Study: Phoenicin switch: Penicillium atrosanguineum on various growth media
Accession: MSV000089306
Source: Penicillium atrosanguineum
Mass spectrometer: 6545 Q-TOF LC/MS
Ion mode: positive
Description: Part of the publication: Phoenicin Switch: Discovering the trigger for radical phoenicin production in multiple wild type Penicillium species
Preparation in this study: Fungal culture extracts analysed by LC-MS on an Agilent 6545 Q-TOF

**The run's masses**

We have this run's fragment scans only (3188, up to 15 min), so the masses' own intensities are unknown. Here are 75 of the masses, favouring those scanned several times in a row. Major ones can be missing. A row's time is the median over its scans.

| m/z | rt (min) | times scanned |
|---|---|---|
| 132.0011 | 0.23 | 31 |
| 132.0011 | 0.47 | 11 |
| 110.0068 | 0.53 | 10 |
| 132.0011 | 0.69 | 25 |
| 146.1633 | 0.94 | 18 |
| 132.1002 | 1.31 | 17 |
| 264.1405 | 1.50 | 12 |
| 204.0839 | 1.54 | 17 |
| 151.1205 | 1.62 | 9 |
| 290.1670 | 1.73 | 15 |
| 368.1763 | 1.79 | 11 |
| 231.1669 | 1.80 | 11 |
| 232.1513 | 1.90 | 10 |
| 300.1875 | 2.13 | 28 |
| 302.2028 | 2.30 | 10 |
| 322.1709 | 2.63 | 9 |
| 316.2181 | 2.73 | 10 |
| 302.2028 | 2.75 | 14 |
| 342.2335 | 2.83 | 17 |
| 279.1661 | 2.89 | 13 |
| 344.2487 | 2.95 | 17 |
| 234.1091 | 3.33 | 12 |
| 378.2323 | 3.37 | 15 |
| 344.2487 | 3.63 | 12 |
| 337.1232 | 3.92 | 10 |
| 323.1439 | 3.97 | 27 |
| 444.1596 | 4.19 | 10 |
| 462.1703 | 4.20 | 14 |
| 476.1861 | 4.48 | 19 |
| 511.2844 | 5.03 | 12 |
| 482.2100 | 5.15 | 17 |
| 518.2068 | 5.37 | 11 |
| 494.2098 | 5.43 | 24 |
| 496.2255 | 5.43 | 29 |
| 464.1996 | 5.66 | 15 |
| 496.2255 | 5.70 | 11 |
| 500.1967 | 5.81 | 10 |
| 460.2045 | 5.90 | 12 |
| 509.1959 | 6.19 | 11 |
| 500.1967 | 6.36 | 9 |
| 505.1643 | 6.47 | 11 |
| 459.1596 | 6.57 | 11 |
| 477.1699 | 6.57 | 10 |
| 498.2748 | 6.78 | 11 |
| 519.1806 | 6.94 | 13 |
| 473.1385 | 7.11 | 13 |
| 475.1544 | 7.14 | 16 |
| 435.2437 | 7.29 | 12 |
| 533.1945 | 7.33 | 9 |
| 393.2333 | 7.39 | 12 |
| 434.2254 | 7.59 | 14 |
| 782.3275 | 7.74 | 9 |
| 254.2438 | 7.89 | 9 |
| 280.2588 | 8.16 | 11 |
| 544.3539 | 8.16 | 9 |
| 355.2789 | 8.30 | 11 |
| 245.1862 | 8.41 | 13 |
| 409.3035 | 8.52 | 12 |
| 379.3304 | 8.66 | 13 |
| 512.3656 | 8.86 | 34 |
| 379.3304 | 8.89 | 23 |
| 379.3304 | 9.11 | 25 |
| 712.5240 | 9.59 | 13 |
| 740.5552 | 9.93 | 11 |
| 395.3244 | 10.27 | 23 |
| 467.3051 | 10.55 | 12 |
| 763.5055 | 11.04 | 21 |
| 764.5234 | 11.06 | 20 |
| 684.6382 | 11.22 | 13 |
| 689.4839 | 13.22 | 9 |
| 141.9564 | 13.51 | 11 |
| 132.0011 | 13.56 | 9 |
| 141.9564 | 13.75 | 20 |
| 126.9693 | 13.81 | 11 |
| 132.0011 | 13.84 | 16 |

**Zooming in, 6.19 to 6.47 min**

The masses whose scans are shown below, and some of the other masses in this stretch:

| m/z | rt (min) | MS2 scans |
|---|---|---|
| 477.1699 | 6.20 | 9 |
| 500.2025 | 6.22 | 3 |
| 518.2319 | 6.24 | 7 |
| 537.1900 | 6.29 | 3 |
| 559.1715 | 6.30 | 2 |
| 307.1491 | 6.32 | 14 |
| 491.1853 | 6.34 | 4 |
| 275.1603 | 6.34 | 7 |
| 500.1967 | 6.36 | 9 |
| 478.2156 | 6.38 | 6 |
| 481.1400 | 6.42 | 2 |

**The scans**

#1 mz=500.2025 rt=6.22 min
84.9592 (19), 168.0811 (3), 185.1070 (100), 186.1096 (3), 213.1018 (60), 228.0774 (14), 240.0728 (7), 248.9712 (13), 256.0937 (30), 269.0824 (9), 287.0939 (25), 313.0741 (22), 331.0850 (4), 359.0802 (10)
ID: Ion formula probably C28H31NNaO6+. A better scan would help confirm this. Some main peaks are unassigned, so the spectrum may be mixed.

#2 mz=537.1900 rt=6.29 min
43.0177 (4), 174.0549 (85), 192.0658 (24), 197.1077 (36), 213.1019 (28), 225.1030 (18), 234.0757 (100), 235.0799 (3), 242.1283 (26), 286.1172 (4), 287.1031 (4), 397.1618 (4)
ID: Formula candidates: C21H33N2O14+ 0.14.

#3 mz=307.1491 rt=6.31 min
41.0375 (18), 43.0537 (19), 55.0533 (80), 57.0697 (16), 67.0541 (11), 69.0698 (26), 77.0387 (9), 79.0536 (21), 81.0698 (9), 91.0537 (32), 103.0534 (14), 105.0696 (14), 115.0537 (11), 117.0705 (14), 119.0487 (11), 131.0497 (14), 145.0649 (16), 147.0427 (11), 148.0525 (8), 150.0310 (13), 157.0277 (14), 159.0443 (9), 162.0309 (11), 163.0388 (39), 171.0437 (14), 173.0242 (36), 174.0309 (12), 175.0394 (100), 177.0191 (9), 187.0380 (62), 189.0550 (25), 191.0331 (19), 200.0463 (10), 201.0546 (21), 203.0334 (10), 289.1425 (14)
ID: Fragments with one fitting formula: 117.0705 C9H9+, 115.0537 C9H7+, 105.0696 C8H9+, 103.0534 C8H7+, 91.0537 C7H7+, 81.0698 C6H9+, 79.0536 C6H7+, 77.0387 C6H5+, 69.0698 C5H9+, 67.0541 C5H7+, 57.0697 C4H9+, 55.0533 C4H7+, 43.0537 C3H7+, 41.0375 C3H5+. Commonly read as 91.0537 (benzyl or tropylium), though other structures fit.

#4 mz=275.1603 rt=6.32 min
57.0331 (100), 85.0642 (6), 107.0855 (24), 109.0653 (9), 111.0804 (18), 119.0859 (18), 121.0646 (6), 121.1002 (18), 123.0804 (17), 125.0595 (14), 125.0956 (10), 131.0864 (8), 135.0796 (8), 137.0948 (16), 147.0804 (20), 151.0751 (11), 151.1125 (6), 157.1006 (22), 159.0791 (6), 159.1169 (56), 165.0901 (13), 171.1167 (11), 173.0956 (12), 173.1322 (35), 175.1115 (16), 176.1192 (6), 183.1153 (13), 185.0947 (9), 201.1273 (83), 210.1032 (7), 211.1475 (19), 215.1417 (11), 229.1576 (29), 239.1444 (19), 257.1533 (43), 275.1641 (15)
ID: Fragments with one fitting formula: 131.0864 C10H11+, 119.0859 C9H11+, 109.0653 C7H9O+, 107.0855 C8H11+, 57.0331 C3H5O+.

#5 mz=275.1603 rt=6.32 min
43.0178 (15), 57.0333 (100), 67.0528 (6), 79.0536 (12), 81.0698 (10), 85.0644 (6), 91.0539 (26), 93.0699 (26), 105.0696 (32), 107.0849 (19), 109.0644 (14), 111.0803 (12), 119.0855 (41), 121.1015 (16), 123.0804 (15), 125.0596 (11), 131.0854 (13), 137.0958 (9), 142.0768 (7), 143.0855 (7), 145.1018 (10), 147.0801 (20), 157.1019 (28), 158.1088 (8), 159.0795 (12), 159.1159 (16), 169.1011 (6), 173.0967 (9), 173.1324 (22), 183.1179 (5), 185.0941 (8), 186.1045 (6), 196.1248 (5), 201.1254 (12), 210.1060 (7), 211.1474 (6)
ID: Fragments with one fitting formula: 157.1019 C12H13+, 145.1018 C11H13+, 121.1015 C9H13+, 119.0855 C9H11+, 107.0849 C8H11+, 105.0696 C8H9+, 93.0699 C7H9+, 91.0539 C7H7+, 81.0698 C6H9+, 79.0536 C6H7+, 57.0333 C3H5O+, 43.0178 C2H3O+. Commonly read as 91.0539 (benzyl or tropylium), though other structures fit.

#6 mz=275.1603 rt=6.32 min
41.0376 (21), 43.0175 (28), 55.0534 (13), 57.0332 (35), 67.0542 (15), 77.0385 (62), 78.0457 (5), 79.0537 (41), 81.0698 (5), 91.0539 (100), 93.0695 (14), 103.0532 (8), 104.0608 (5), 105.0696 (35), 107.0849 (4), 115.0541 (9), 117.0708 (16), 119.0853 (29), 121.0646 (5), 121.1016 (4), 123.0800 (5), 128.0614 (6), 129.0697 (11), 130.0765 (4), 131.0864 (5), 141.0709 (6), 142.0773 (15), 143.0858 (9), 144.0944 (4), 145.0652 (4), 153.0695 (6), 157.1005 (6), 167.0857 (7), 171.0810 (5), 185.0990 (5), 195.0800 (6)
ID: Ion formula probably C12H23N2O5+. The call may need more than this one scan.
Assigned peaks: m/z 143.0858 C11H11+; m/z 142.0773 C11H10+•; m/z 131.0864 C10H11+; m/z 129.0697 C10H9+; m/z 123.0800 C8H11O+; m/z 121.0646 C8H9O+; m/z 119.0853 C9H11+; m/z 117.0708 C9H9+; m/z 115.0541 C9H7+; m/z 107.0849 C8H11+; m/z 105.0696 C8H9+; m/z 103.0532 C8H7+; m/z 93.0695 C7H9+; m/z 91.0539 C7H7+; m/z 81.0698 C6H9+; m/z 79.0537 C6H7+; m/z 77.0385 C6H5+; m/z 67.0542 C5H7+; m/z 57.0332 C3H5O+; m/z 55.0534 C4H7+; m/z 43.0175 C2H3O+; m/z 41.0376 C3H5+

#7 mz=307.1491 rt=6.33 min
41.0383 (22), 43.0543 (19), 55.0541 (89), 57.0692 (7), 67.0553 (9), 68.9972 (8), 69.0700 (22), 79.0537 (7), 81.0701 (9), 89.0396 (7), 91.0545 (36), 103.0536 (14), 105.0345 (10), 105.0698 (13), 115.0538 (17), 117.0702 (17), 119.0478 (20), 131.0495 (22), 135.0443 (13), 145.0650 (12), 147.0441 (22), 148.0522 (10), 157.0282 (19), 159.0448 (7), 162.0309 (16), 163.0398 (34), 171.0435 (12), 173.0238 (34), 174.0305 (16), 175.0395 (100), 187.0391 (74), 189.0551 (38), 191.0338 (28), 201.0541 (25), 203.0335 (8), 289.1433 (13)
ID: Ion formula probably C15H24NaO5+. The call may need more than this one scan.

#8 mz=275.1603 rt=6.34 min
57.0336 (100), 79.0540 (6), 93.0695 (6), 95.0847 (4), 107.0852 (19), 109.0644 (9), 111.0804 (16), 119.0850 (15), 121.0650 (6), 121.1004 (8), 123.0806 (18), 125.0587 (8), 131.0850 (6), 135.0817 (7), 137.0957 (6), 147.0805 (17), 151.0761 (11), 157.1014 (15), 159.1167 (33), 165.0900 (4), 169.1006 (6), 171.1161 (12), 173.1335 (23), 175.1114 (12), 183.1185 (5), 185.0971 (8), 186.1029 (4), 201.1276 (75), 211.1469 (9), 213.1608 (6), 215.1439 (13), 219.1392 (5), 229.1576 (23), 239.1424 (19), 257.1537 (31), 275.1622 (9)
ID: Fragments with one fitting formula: 123.0806 C8H11O+, 121.1004 C9H13+, 121.0650 C8H9O+, 119.0850 C9H11+, 107.0852 C8H11+, 93.0695 C7H9+, 79.0540 C6H7+, 57.0336 C3H5O+.

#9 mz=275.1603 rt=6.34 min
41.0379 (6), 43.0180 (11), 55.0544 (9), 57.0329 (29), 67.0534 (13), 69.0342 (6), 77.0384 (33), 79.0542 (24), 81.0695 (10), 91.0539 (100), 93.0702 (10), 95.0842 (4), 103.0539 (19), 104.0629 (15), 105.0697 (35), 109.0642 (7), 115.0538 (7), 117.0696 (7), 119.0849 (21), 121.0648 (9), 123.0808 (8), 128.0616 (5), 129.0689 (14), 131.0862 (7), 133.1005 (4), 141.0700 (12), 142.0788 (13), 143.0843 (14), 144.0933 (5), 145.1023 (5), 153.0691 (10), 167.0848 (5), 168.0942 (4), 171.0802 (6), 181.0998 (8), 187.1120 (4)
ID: Fragments with one fitting formula: 131.0862 C10H11+, 123.0808 C8H11O+, 119.0849 C9H11+, 105.0697 C8H9+, 93.0702 C7H9+, 91.0539 C7H7+, 81.0695 C6H9+, 79.0542 C6H7+, 77.0384 C6H5+, 69.0342 C4H5O+, 57.0329 C3H5O+, 55.0544 C4H7+, 43.0180 C2H3O+, 41.0379 C3H5+. Commonly read as 91.0539 (benzyl or tropylium), though other structures fit. Formula candidates: C12H23N2O5+ 0.19.

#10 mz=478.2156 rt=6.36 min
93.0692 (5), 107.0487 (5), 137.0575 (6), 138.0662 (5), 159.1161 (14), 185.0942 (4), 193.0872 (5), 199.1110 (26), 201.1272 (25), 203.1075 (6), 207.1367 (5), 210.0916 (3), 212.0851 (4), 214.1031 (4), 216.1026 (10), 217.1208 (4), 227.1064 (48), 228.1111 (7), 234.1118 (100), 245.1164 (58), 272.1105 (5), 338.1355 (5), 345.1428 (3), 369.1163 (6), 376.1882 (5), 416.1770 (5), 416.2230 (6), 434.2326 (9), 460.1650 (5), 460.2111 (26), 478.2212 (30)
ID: Fragments with one fitting formula: 159.1161 C12H15+, 93.0692 C7H9+. Formula candidates: C19H38NNaO9P+ 0.09.

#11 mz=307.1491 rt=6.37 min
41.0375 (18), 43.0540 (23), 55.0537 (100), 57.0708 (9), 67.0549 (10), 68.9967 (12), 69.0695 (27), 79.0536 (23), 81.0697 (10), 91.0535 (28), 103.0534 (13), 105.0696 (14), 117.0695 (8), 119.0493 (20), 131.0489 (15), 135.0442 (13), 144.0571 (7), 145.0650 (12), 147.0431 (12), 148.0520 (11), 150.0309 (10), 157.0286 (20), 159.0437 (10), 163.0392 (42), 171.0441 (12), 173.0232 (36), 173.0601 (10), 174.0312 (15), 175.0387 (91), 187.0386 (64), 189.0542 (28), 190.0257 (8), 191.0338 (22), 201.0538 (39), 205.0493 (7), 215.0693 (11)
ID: Fragments with one fitting formula: 117.0695 C9H9+, 105.0696 C8H9+, 103.0534 C8H7+, 91.0535 C7H7+, 81.0697 C6H9+, 79.0536 C6H7+, 69.0695 C5H9+, 67.0549 C5H7+, 57.0708 C4H9+, 55.0537 C4H7+, 43.0540 C3H7+, 41.0375 C3H5+. Commonly read as 91.0535 (benzyl or tropylium), though other structures fit.

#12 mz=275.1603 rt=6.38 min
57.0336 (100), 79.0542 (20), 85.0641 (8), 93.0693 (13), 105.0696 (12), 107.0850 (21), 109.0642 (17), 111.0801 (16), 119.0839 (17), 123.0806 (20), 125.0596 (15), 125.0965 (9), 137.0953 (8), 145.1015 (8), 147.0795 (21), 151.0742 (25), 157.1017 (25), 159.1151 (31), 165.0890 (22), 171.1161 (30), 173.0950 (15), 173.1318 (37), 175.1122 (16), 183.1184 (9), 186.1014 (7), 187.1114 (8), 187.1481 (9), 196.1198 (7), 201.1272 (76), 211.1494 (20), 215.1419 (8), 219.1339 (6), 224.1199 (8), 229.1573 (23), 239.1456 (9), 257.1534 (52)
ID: Fragments with one fitting formula: 125.0965 C8H13O+, 123.0806 C8H11O+, 107.0850 C8H11+, 105.0696 C8H9+, 93.0693 C7H9+, 79.0542 C6H7+, 57.0336 C3H5O+.

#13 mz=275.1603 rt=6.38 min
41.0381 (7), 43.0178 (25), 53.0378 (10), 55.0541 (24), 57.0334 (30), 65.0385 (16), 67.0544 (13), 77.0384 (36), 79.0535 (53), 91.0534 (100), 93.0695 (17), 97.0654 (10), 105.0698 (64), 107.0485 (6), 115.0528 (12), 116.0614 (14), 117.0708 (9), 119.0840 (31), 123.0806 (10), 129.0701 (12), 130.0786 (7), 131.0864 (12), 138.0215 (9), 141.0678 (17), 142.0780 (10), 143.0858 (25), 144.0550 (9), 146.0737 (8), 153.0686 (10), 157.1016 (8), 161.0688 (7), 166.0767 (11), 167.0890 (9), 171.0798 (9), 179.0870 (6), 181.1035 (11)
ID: Ion formula probably C12H23N2O5+. The call may need more than this one scan.
Assigned peaks: m/z 143.0858 C11H11+; m/z 142.0780 C11H10+•; m/z 131.0864 C10H11+; m/z 129.0701 C10H9+; m/z 123.0806 C8H11O+; m/z 117.0708 C9H9+; m/z 116.0614 C9H8+•; m/z 107.0485 C7H7O+; m/z 105.0698 C8H9+; m/z 97.0654 C6H9O+; m/z 93.0695 C7H9+; m/z 91.0534 C7H7+; m/z 79.0535 C6H7+; m/z 77.0384 C6H5+; m/z 67.0544 C5H7+; m/z 65.0385 C5H5+; m/z 57.0334 C3H5O+; m/z 55.0541 C4H7+; m/z 53.0378 C4H5+; m/z 43.0178 C2H3O+; m/z 41.0381 C3H5+

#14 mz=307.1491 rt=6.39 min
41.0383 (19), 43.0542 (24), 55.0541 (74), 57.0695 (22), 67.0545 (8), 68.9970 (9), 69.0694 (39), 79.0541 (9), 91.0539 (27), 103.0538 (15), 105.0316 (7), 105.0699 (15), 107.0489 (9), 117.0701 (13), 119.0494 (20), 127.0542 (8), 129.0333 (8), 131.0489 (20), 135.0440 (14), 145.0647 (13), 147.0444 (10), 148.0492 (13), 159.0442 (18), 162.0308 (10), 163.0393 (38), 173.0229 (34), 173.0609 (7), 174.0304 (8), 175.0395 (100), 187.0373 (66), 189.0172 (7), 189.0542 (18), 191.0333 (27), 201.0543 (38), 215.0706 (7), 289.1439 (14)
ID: Fragments with one fitting formula: 127.0542 C10H7+, 117.0701 C9H9+, 105.0699 C8H9+, 103.0538 C8H7+, 91.0539 C7H7+, 79.0541 C6H7+, 69.0694 C5H9+, 67.0545 C5H7+, 57.0695 C4H9+, 55.0541 C4H7+, 43.0542 C3H7+, 41.0383 C3H5+. Commonly read as 91.0539 (benzyl or tropylium), though other structures fit.

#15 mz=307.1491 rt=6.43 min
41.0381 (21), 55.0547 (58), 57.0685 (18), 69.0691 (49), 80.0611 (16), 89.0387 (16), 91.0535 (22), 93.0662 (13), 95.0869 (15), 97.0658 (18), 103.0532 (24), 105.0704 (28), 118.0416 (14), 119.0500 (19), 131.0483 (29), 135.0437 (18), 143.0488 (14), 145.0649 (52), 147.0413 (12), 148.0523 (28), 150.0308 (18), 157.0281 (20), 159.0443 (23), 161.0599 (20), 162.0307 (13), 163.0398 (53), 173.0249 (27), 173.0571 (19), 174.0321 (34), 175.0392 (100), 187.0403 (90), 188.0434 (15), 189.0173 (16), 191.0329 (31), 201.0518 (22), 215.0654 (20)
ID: Fragments with one fitting formula: 105.0704 C8H9+, 91.0535 C7H7+, 89.0387 C7H5+, 69.0691 C5H9+, 55.0547 C4H7+, 41.0381 C3H5+. Commonly read as 91.0535 (benzyl or tropylium), though other structures fit.

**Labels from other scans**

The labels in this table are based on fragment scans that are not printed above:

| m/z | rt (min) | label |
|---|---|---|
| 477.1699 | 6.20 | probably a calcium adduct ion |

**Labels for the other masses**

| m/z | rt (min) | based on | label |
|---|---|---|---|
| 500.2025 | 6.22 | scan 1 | tentatively C28H31NNaO6+ (the spectrum may be mixed) |
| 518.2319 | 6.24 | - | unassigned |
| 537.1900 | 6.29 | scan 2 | unassigned |
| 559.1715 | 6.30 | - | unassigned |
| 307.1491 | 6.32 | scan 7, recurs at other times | tentatively C15H24NaO5+ (perhaps background, or a peak's tail) |
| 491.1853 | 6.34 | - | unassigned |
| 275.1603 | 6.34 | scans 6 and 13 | tentatively C12H23N2O5+ |
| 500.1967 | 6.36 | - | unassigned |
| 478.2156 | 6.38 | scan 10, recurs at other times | unassigned (perhaps background, or a peak's tail) |
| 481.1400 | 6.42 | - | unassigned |